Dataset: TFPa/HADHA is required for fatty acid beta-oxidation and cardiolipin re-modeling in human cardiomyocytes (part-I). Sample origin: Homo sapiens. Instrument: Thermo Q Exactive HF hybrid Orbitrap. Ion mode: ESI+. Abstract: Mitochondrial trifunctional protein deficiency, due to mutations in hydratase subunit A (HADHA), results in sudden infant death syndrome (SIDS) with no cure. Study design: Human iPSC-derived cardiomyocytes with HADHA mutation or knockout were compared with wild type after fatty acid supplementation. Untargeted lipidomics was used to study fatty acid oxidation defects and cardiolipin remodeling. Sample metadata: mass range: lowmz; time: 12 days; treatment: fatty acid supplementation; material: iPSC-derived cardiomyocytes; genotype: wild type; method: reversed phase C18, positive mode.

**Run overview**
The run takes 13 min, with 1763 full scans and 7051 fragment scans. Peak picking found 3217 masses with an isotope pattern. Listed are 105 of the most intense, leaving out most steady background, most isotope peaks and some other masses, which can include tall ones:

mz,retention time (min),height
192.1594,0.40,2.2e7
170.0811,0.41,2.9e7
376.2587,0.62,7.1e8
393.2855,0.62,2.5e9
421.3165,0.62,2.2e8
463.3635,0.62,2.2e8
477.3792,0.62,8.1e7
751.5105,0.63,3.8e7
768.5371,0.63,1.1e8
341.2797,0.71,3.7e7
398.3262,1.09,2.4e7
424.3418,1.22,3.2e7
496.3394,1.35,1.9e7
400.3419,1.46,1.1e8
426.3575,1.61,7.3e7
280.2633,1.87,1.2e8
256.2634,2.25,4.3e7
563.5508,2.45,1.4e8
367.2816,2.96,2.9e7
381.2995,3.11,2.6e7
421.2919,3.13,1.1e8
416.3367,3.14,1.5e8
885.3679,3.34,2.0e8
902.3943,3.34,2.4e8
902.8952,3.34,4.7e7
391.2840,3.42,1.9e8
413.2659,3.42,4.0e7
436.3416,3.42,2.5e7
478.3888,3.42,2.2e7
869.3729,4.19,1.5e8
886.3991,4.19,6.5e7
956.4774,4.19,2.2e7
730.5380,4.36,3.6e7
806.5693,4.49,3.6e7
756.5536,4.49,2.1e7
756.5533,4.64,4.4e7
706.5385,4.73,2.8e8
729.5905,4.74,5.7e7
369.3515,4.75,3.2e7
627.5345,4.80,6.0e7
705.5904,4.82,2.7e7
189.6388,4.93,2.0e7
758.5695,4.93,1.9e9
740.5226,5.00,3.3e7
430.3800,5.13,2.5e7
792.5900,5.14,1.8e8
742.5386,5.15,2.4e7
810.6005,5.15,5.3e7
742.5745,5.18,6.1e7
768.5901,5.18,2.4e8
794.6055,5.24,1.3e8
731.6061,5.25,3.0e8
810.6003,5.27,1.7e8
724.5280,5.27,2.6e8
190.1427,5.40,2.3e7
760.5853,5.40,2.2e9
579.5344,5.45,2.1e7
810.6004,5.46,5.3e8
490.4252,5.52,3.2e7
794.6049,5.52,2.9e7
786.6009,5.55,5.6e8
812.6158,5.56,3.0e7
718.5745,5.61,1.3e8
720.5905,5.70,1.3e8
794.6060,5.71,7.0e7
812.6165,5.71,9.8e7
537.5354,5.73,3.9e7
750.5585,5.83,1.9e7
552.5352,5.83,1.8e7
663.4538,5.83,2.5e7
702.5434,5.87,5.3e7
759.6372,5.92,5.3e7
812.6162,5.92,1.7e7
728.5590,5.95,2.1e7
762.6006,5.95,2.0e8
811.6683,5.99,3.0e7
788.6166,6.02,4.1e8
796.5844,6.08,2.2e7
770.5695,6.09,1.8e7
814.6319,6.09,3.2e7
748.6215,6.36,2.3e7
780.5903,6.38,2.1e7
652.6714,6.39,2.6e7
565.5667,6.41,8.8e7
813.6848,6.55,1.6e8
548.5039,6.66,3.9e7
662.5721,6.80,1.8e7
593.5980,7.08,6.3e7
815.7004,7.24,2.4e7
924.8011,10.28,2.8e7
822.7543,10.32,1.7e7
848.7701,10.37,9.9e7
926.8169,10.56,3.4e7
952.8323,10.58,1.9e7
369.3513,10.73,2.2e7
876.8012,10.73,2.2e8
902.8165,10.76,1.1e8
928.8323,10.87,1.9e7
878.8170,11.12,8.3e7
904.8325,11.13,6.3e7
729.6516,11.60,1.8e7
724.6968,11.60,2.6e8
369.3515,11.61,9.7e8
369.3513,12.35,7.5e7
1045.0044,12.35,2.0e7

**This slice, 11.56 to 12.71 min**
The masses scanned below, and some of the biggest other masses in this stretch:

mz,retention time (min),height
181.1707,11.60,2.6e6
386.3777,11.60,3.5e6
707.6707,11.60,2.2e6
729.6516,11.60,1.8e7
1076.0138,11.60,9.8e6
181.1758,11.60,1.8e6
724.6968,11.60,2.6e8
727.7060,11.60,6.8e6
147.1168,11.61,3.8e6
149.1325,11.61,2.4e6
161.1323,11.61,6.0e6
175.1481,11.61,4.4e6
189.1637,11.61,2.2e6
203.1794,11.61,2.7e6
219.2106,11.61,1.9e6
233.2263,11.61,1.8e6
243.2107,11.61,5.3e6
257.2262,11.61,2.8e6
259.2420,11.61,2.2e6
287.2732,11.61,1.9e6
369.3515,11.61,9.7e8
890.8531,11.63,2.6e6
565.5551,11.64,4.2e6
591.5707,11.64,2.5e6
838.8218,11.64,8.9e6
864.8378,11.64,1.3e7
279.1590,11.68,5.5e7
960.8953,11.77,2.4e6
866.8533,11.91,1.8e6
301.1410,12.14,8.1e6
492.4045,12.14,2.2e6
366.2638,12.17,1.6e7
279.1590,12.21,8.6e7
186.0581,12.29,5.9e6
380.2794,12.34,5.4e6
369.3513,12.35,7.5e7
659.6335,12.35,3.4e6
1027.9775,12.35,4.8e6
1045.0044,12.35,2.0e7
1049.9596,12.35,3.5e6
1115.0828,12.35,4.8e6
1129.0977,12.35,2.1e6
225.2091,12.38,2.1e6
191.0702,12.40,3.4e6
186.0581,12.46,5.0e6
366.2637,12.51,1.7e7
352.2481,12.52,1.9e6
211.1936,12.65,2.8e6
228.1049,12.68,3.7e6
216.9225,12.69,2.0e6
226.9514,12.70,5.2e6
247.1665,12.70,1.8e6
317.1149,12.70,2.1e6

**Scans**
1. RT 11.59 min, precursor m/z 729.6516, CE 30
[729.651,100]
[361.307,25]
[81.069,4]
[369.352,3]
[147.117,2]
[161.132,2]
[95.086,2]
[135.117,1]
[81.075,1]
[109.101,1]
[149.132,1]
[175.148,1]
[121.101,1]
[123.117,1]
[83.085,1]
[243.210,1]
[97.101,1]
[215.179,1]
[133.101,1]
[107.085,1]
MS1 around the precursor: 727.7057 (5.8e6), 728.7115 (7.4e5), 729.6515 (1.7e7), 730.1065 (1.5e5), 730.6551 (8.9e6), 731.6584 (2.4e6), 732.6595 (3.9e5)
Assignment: Tentatively the lipid CE 22:1 (C49H86O2, [M+Na]+).
Fragment ions: 95.086 C7H11+; 109.101 C8H13+; 135.117 C10H15+; 147.117 C11H15+; 149.132 C11H17+; 161.132 C12H17+; 361.307 C22H42NaO2+; 369.352 C27H45+; 729.651 C49H86NaO2+ (precursor)

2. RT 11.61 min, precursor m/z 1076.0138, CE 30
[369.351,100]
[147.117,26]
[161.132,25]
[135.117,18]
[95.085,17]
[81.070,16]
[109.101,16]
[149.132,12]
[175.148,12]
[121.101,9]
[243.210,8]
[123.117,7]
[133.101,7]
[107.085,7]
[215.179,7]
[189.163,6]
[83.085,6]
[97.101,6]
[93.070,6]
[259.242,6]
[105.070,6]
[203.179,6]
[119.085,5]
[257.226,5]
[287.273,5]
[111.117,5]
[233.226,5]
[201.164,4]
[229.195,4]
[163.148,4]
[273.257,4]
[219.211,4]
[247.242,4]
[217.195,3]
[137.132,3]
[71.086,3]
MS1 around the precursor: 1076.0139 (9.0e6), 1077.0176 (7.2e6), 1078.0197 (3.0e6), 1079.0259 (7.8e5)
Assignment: Fragments with one fitting formula: 161.132 C12H17+, 149.132 C11H17+, 147.117 C11H15+, 135.117 C10H15+, 133.101 C10H13+, 123.117 C9H15+, 121.101 C9H13+, 119.085 C9H11+, 109.101 C8H13+, 107.085 C8H11+, 105.070 C8H9+, 97.101 C7H13+, 95.085 C7H11+, 93.070 C7H9+, 83.085 C6H11+, 81.070 C6H9+. Formula: undetermined. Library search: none.

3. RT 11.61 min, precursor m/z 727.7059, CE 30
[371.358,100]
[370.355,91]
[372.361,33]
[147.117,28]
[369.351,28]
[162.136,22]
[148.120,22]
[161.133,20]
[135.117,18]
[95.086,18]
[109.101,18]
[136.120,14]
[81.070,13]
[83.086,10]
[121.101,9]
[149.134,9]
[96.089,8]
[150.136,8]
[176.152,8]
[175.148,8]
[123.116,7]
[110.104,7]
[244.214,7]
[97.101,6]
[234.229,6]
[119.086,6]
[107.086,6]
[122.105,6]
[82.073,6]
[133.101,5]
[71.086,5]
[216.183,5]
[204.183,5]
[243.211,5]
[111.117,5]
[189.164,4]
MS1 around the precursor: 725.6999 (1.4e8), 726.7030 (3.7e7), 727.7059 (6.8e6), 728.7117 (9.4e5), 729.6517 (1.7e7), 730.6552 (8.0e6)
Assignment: Fragments with one fitting formula: 161.133 C12H17+, 147.117 C11H15+, 135.117 C10H15+, 133.101 C10H13+, 123.116 C9H15+, 121.101 C9H13+, 119.086 C9H11+, 109.101 C8H13+, 107.086 C8H11+, 97.101 C7H13+, 95.086 C7H11+, 83.086 C6H11+, 81.070 C6H9+, 71.086 C5H11+. Formula: undetermined. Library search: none.

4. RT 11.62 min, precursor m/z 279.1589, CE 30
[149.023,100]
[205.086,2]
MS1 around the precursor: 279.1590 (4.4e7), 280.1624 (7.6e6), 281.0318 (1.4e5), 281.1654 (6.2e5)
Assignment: [M+H]+ of C16H22O4; a weak lead is Dibutyl phthalate, CCCCOC(=O)c1ccccc1C(=O)OCCCC or something close to it. Class: Benzene and substituted derivatives.
Ranked candidates for C16H22O4 [M+H]+: Dibutyl phthalate, CCCCOC(=O)c1ccccc1C(=O)OCCCC (44%); Diisobutyl phthalate, CC(C)COC(=O)c1ccccc1C(=O)OCC(C)C (6%); Octyl hydrogen phthalate, CCCCCCCCOC(=O)c1ccccc1C(=O)O (5%); not listed (45%)
Fragment ions: 149.023 C8H5O3+

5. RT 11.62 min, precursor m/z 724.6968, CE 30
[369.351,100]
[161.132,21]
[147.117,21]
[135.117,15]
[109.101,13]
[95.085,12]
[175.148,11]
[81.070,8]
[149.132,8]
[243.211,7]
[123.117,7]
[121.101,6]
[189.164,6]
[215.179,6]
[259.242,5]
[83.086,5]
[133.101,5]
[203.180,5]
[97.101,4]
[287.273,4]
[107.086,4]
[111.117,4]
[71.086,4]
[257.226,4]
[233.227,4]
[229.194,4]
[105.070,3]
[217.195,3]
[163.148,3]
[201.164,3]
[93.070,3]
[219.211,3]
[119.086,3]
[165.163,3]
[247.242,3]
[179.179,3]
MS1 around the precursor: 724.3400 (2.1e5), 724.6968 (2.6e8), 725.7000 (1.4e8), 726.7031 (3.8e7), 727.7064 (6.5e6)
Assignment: Comes out with scan 1, and together they fit one molecule, C49H86O2, as [M+Na]+ there and [M+NH4]+ here. cholesteryl ester; CE 22:1; C49H86O2; [M+NH4]+.
Fragment ions: 81.070 C6H9+; 83.086 C6H11+; 95.085 C7H11+; 97.101 C7H13+; 109.101 C8H13+; 121.101 C9H13+; 123.117 C9H15+; 133.101 C10H13+; 135.117 C10H15+; 147.117 C11H15+; 149.132 C11H17+; 161.132 C12H17+; 175.148 C13H19+; 189.164 C14H21+; 203.180 C15H23+; 215.179 C16H23+; 243.211 C18H27+; 259.242 C19H31+; 287.273 C21H35+; 369.351 C27H45+

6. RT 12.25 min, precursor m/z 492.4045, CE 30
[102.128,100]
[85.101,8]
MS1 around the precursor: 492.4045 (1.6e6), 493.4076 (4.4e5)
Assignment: Tentative composition C30H54NO4+.
Fragment ions: 85.101 C6H13+; 102.128 C6H16N+

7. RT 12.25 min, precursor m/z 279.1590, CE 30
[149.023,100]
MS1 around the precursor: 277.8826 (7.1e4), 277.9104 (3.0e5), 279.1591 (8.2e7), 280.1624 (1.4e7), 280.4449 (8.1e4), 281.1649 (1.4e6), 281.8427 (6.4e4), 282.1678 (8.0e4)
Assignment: [M+H]+ of C16H22O4; a weak lead is Dibutyl phthalate, CCCCOC(=O)c1ccccc1C(=O)OCCCC or something close to it. Class: Benzene and substituted derivatives.
Ranked candidates for C16H22O4 [M+H]+: Dibutyl phthalate, CCCCOC(=O)c1ccccc1C(=O)OCCCC (44%); Diisobutyl phthalate, CC(C)COC(=O)c1ccccc1C(=O)OCC(C)C (6%); Octyl hydrogen phthalate, CCCCCCCCOC(=O)c1ccccc1C(=O)O (5%); not listed (45%)
Fragment ions: 149.023 C8H5O3+

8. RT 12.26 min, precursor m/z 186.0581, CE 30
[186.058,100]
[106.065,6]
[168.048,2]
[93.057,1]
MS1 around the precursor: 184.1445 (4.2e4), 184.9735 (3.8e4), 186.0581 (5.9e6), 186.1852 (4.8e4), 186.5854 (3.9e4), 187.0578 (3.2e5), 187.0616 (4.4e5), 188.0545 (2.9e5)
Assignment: Tentative composition C8H12NO2S+. The call may need more than this one scan.
Fragment ions: 93.057 C6H7N+•; 106.065 C7H8N+; 168.048 C8H10NOS+; 186.058 C8H12NO2S+ (precursor)

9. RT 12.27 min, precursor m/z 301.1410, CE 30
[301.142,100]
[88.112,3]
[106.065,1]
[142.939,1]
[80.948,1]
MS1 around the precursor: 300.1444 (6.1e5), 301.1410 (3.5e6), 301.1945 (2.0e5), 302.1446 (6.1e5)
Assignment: The ion is C16H22NaO4+. This ion alone may not settle the call.

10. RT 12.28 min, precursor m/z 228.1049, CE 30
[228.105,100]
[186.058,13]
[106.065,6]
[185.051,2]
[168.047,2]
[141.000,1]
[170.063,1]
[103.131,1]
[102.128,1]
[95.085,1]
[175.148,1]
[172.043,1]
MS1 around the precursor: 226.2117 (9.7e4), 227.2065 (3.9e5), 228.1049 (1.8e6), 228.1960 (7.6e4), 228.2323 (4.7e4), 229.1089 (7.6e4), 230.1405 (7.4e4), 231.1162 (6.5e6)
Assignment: Neutral losses: C3H6 to 186.058. Tentative formulas, best first: C11H18NO2S+ 0.74. Top candidate: [M+H]+ of C11H17NO2S. Assuming C11H18NO2S+: fragments: 186.058 C8H12NO2S+, 172.043 C7H10NO2S+, 170.063 C8H12NOS+, 168.047 C8H10NOS+, 141.000 C6H5O2S+, 106.065 C7H8N+, 95.085 C7H11+. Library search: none.

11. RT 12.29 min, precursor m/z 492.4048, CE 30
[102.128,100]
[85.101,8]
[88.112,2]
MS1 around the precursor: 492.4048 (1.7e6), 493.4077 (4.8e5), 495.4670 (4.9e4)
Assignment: Tentative composition C30H54NO4+.
Fragment ions: 85.101 C6H13+; 102.128 C6H16N+

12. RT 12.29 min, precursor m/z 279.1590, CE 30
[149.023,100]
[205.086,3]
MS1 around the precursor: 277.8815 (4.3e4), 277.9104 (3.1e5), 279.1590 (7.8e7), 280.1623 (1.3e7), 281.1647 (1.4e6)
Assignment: Ion C16H23O4+, likely [M+H]+ of C16H22O4; structure open.
Ranked candidates for C16H22O4 [M+H]+: Dibutyl phthalate, CCCCOC(=O)c1ccccc1C(=O)OCCCC (38%); Diisobutyl phthalate, CC(C)COC(=O)c1ccccc1C(=O)OCC(C)C (8%); Octyl hydrogen phthalate, CCCCCCCCOC(=O)c1ccccc1C(=O)O (6%); not listed (48%)
Fragment ions: 149.023 C8H5O3+

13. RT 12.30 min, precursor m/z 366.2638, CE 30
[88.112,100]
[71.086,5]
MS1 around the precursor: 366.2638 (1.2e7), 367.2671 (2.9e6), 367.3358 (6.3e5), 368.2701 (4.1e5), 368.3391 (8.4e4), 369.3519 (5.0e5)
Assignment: Tentative composition C21H36NO4+.
Fragment ions: 71.086 C5H11+; 88.112 C5H14N+

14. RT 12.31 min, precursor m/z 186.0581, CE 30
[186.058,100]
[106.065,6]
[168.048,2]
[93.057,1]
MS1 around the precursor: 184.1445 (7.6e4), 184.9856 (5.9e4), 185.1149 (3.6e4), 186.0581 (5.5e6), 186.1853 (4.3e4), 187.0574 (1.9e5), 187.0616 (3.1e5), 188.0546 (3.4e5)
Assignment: Tentative composition C8H12NO2S+. The call may need more than this one scan.
Fragment ions: 93.057 C6H7N+•; 106.065 C7H8N+; 168.048 C8H10NOS+; 186.058 C8H12NO2S+ (precursor)

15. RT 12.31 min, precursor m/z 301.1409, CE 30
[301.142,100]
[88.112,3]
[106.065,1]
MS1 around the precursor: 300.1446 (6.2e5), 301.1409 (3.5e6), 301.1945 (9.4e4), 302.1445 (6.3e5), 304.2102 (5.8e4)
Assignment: The ion is C16H22NaO4+. This ion alone may not settle the call.

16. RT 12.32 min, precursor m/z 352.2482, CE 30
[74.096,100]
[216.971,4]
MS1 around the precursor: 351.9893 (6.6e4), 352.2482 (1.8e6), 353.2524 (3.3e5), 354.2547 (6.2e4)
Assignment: Tentative composition C20H34NO4+.
Fragment ions: 74.096 C4H12N+

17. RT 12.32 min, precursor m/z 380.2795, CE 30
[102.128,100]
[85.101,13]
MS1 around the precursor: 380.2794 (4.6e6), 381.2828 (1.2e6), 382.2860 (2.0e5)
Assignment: Tentative composition C22H38NO4+.
Fragment ions: 85.101 C6H13+; 102.128 C6H16N+

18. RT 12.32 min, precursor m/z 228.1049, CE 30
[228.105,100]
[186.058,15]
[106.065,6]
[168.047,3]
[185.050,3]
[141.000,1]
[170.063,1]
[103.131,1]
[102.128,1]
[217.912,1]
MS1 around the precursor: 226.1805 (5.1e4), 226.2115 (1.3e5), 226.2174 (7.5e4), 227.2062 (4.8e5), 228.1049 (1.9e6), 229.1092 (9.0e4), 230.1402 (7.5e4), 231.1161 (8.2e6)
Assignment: Neutral losses: C3H6 to 186.058. Tentative formulas, best first: C11H18NO2S+ 0.83. Top candidate: [M+H]+ of C11H17NO2S. Assuming C11H18NO2S+: fragment formulas: 186.058 C8H12NO2S+, 170.063 C8H12NOS+, 168.047 C8H10NOS+, 141.000 C6H5O2S+, 106.065 C7H8N+. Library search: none.

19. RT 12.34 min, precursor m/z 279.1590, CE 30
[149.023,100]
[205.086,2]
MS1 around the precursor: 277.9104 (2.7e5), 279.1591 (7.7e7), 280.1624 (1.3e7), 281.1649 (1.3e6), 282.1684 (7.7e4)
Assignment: [M+H]+ of C16H22O4; a weak lead is Dibutyl phthalate, CCCCOC(=O)c1ccccc1C(=O)OCCCC or something close to it. Class: Benzene and substituted derivatives.
Ranked candidates for C16H22O4 [M+H]+: Dibutyl phthalate, CCCCOC(=O)c1ccccc1C(=O)OCCCC (44%); Diisobutyl phthalate, CC(C)COC(=O)c1ccccc1C(=O)OCC(C)C (6%); Octyl hydrogen phthalate, CCCCCCCCOC(=O)c1ccccc1C(=O)O (5%); not listed (45%)
Fragment ions: 149.023 C8H5O3+

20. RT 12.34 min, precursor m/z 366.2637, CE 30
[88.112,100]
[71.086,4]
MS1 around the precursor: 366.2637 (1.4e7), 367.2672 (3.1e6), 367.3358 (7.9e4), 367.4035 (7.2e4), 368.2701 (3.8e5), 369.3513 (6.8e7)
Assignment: Tentative composition C21H36NO4+.
Fragment ions: 88.112 C5H14N+

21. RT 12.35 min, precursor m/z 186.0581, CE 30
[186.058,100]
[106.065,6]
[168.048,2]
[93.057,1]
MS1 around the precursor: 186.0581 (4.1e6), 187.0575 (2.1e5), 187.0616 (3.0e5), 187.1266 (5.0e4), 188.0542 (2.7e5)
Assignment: Tentative composition C8H12NO2S+. The call may need more than this one scan.
Fragment ions: 93.057 C6H7N+•; 106.065 C7H8N+; 168.048 C8H10NOS+; 186.058 C8H12NO2S+ (precursor)

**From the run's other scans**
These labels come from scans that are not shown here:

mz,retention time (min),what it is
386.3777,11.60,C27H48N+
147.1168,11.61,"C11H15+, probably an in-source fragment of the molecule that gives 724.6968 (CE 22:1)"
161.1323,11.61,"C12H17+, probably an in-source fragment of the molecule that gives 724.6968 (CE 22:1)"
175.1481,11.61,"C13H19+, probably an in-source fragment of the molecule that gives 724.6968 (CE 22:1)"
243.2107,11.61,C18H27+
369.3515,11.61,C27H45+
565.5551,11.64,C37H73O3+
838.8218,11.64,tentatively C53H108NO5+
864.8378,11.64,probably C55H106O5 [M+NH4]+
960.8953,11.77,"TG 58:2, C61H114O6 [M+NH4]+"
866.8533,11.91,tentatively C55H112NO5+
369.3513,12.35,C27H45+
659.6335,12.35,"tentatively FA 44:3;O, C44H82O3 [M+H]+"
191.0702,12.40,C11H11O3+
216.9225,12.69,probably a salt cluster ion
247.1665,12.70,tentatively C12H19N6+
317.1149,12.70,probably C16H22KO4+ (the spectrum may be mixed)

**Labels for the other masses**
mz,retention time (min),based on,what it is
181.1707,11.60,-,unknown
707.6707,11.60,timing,probably [M+H]+ of the molecule that gives 724.6968 (CE 22:1)
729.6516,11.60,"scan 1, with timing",probably [M+Na]+ of the molecule that gives 724.6968 (CE 22:1)
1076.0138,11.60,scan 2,unknown
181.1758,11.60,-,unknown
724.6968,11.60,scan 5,"CE 22:1, C49H86O2 [M+NH4]+"
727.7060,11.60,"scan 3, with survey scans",probably an isotope peak of 724.6968
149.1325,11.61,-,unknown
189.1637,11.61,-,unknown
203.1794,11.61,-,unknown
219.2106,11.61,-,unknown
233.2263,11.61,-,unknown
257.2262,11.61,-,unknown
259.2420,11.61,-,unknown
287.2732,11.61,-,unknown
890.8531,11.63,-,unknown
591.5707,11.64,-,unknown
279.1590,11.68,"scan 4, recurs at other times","tentatively Dibutyl phthalate or an isomer, C16H22O4 [M+H]+, usually a lab contaminant (perhaps background, or a peak's tail)"
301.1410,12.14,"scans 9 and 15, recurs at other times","probably C16H22NaO4+ (perhaps background, or a peak's tail)"
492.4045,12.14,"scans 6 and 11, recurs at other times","tentatively C30H54NO4+ (perhaps background, or a peak's tail)"
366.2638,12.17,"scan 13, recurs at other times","tentatively C21H36NO4+ (perhaps background, or a peak's tail)"
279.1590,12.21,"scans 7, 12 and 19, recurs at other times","tentatively Dibutyl phthalate or an isomer, C16H22O4 [M+H]+, usually a lab contaminant (perhaps background, or a peak's tail)"
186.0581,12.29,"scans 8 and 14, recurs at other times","tentatively C8H12NO2S+ (perhaps background, or a peak's tail)"
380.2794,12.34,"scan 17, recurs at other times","tentatively C22H38NO4+ (perhaps background, or a peak's tail)"
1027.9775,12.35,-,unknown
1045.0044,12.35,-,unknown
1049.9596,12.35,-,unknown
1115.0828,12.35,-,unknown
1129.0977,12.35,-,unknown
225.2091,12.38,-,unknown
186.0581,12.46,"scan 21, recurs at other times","tentatively C8H12NO2S+ (perhaps background, or a peak's tail)"
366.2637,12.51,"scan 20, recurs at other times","tentatively C21H36NO4+ (perhaps background, or a peak's tail)"
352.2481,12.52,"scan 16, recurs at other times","tentatively C20H34NO4+ (perhaps background, or a peak's tail)"
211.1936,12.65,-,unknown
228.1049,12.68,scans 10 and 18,unknown
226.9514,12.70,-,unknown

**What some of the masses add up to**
- At 11.60 min, 6 masses probably come from one molecule, CE 22:1 (C49H86O2): 724.6968 [M+NH4]+, 707.6707 [M+H]+, 729.6516 [M+Na]+, 147.1168 fragment, 161.1323 fragment and 175.1481 fragment.